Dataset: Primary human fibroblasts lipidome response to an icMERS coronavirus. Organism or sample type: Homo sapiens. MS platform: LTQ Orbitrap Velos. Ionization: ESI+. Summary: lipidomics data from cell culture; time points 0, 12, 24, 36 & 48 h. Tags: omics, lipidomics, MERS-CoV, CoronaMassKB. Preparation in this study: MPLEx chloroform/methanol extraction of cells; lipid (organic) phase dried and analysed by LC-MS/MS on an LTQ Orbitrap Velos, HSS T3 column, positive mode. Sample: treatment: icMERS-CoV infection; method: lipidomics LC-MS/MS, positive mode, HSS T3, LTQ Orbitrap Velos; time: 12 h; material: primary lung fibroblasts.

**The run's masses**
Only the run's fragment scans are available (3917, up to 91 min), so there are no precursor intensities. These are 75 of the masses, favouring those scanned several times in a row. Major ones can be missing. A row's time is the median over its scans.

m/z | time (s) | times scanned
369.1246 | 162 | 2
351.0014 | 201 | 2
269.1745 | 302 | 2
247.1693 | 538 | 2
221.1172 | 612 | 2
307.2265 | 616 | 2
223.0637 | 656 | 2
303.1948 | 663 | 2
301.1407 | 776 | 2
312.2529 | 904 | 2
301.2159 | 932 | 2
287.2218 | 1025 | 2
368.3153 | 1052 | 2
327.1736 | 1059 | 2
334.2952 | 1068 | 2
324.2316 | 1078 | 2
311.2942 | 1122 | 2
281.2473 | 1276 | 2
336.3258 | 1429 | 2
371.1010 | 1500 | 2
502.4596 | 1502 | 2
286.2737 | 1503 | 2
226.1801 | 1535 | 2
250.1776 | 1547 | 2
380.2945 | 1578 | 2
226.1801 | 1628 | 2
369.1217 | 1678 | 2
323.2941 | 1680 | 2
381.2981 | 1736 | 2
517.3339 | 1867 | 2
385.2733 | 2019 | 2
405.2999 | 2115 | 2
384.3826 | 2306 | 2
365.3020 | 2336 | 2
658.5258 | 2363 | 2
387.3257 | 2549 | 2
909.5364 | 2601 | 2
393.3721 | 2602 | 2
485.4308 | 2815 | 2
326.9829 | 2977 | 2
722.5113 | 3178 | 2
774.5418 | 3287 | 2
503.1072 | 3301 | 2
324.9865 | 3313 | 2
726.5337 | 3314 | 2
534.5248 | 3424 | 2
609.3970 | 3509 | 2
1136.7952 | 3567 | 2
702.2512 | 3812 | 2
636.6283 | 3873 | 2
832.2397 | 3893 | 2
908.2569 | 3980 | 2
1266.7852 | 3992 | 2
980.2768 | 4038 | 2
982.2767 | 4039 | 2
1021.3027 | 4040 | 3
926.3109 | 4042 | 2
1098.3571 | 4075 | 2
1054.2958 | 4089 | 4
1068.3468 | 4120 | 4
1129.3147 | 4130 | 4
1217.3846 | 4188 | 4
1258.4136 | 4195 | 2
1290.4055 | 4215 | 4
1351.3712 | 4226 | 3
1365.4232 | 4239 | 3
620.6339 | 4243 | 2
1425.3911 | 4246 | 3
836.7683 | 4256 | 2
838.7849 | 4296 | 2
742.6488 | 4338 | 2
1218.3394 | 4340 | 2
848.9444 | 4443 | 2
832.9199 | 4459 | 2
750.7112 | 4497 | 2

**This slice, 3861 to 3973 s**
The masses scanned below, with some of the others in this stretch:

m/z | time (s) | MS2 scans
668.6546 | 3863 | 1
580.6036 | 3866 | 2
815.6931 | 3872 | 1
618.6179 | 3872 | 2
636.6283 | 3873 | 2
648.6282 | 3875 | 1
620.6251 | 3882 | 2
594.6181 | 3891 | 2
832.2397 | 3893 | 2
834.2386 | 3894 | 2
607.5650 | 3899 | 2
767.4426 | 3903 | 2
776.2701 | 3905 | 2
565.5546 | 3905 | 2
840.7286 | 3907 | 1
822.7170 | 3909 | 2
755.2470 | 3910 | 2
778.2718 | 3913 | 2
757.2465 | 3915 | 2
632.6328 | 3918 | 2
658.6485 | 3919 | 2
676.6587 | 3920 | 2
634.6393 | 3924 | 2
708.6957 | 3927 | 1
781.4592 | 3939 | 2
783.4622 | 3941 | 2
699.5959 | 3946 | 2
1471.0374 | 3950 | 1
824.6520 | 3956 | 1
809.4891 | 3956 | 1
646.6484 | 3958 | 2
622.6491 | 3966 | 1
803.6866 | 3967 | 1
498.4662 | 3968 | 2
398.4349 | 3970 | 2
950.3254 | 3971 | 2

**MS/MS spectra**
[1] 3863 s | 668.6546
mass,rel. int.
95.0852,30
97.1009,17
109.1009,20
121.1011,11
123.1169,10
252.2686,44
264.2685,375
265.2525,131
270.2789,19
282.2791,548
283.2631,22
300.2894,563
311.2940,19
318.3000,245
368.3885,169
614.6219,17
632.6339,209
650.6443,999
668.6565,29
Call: Mass differences fit H2O to 650.6443, 2 H2O to 632.6339. Fragment formulas: 650.6443 C42H84NO3+, 632.6339 C42H82NO2+, 318.3000 C18H40NO3+, 300.2894 C18H38NO2+, 282.2791 C18H36NO+, 264.2685 C18H34N+. Likely the lipid Cer 42:0;O3 (C42H85NO4, [M+H]+).

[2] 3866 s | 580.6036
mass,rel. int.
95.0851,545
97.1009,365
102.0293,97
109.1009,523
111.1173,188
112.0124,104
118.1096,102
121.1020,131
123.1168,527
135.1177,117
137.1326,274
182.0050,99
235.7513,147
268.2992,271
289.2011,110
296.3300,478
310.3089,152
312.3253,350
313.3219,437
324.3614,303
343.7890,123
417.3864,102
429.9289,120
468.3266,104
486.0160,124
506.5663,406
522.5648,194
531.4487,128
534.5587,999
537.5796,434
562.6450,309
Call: C38H78NO2+; most likely C38H77NO2 as [M+H]+. No structure assigned. A better scan would help confirm this.

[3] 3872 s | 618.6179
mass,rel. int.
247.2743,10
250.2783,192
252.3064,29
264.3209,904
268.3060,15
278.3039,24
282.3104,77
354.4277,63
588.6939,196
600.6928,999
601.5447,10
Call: The ion is C41H80NO2+. A better scan would help confirm this. Much of the strong signal is not assigned to this ion.

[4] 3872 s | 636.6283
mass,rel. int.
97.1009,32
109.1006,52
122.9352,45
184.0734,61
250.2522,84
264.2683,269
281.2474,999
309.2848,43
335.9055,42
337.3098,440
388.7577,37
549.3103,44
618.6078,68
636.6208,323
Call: Fragments: 337.3098 C22H41O2+, 281.2474 C18H33O2+, 264.2683 C18H34N+, 250.2522 C17H32N+. Likely the lipid Cer 41:1;O2 (C41H81NO3, [M+H]+).

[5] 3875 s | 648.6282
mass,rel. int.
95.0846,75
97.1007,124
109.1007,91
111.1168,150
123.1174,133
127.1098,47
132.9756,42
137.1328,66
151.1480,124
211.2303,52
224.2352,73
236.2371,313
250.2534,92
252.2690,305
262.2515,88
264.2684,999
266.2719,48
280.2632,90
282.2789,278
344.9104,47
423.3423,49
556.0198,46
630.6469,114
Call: Fragments: 264.2684 C18H34N+, 252.2690 C17H34N+, 236.2371 C16H30N+. ceramide; Cer 42:2;O2; C42H81NO3; [M+H]+.

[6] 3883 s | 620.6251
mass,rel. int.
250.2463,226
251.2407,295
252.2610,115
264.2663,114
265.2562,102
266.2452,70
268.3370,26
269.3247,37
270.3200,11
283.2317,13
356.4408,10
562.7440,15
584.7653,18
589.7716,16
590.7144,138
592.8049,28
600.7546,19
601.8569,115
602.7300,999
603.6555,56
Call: Ion formula probably C41H80NO2+. What was isolated is the M+2 isotope of that ion.

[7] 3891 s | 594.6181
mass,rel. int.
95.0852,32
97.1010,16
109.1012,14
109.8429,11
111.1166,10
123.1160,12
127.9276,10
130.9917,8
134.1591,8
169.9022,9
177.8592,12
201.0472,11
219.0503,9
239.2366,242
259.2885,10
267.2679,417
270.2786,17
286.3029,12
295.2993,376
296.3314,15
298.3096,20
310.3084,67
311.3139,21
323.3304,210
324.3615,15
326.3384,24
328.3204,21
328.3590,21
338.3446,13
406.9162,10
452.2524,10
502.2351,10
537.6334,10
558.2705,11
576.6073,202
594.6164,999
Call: Level 4: C39H79NO2 | [M+H]+.

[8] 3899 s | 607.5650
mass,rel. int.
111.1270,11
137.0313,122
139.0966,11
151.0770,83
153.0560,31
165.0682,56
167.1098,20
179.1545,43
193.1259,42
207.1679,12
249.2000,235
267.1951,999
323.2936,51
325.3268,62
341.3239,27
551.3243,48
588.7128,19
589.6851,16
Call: Ion formula probably C39H75O4+.

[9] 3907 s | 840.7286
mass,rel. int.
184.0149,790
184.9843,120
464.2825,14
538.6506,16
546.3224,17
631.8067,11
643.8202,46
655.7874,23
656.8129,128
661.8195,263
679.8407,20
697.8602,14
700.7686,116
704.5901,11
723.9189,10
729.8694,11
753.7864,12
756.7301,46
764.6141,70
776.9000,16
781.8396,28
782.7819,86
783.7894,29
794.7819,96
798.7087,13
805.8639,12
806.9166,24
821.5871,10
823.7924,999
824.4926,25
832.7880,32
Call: Ion formula probably C50H98NO8+. A better scan would help confirm this. Much of the strong signal is not assigned to this ion.

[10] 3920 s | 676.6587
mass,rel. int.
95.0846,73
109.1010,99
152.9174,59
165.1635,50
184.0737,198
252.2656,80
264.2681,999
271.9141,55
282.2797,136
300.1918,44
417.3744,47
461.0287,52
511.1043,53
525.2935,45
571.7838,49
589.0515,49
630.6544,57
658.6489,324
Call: Assigned ions: 658.6489 C44H84NO2+, 264.2681 C18H34N+. Level 3: Cer 18:1;O2/26:1 | C44H85NO3 | [M+H]+.

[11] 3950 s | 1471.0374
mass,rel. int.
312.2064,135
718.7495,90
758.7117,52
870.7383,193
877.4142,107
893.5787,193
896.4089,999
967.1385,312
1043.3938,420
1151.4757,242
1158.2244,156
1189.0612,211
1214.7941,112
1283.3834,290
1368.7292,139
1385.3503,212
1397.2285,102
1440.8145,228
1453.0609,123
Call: Ion formula probably C81H150NO17P2+. Much of the strong signal is not assigned to this ion.

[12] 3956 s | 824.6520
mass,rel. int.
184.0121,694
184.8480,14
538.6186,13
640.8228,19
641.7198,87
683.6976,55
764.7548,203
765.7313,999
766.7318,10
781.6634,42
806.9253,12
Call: Ion formula probably C48H91NO7P+. A better scan would help confirm this. Much of the strong signal is not assigned to this ion.

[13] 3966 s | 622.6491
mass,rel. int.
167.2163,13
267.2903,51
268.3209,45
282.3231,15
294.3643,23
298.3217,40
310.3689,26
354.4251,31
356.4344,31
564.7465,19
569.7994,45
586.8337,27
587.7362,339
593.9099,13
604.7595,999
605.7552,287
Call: Likely inorganic or metal-containing ion.

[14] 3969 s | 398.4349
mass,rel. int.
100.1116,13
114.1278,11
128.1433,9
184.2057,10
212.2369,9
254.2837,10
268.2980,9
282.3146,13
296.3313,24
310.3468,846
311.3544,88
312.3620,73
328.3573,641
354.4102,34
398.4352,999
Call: The ion is C26H56NO+.

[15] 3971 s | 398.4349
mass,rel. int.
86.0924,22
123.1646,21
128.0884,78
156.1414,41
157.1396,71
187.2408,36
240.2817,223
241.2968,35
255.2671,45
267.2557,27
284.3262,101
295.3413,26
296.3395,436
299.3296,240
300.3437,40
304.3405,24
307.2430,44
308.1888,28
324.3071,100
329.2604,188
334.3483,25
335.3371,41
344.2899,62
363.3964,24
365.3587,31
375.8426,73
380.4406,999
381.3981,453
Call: The ion is C26H56NO+. A better scan would help confirm this. Much of the strong signal is not assigned to this ion.

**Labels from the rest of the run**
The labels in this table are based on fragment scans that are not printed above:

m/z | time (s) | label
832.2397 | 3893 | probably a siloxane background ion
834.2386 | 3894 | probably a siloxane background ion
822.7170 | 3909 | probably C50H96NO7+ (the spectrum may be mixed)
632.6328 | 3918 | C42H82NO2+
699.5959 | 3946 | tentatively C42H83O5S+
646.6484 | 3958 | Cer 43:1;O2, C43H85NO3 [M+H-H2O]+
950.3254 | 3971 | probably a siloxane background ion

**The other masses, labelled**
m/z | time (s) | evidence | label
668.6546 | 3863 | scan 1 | likely Cer 42:0;O3, C42H85NO4 [M+H]+
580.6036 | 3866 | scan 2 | probably C38H77NO2 [M+H]+
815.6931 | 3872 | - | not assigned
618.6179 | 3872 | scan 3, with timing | probably [M+H-H2O]+ of the molecule that gives 636.6283 (likely Cer 41:1;O2)
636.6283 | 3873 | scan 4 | likely Cer 41:1;O2, C41H81NO3 [M+H]+
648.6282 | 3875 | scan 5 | Cer 42:2;O2, C42H81NO3 [M+H]+
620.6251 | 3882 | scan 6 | perhaps an isotope peak of C41H80NO2+
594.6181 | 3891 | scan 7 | probably C39H79NO2 [M+H]+
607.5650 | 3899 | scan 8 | tentatively C39H75O4+
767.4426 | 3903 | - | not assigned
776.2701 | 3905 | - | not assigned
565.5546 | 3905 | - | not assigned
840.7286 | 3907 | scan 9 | tentatively C50H98NO8+ (the spectrum may be mixed)
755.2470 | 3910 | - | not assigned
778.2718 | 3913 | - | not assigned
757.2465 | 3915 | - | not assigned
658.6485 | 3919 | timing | probably [M+H-H2O]+ of the molecule that gives 676.6587 (Cer 18:1;O2/26:1)
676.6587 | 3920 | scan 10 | Cer 18:1;O2/26:1, C44H85NO3 [M+H]+
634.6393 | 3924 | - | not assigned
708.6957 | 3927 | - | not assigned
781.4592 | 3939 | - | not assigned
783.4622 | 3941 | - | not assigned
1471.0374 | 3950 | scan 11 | tentatively C81H150NO17P2+ (the spectrum may be mixed)
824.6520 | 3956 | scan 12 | tentatively C48H91NO7P+ (the spectrum may be mixed)
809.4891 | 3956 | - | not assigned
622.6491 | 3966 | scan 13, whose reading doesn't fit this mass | not assigned
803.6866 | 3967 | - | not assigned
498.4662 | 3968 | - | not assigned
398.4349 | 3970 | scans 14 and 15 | C26H56NO+

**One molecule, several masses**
- At 3873 s, 2 masses probably come from one molecule, likely Cer 41:1;O2 (C41H81NO3): 636.6283 [M+H]+ and 618.6179 [M+H-H2O]+.
- At 3920 s, 2 masses probably come from one molecule, Cer 18:1;O2/26:1 (C44H85NO3): 676.6587 [M+H]+ and 658.6485 [M+H-H2O]+.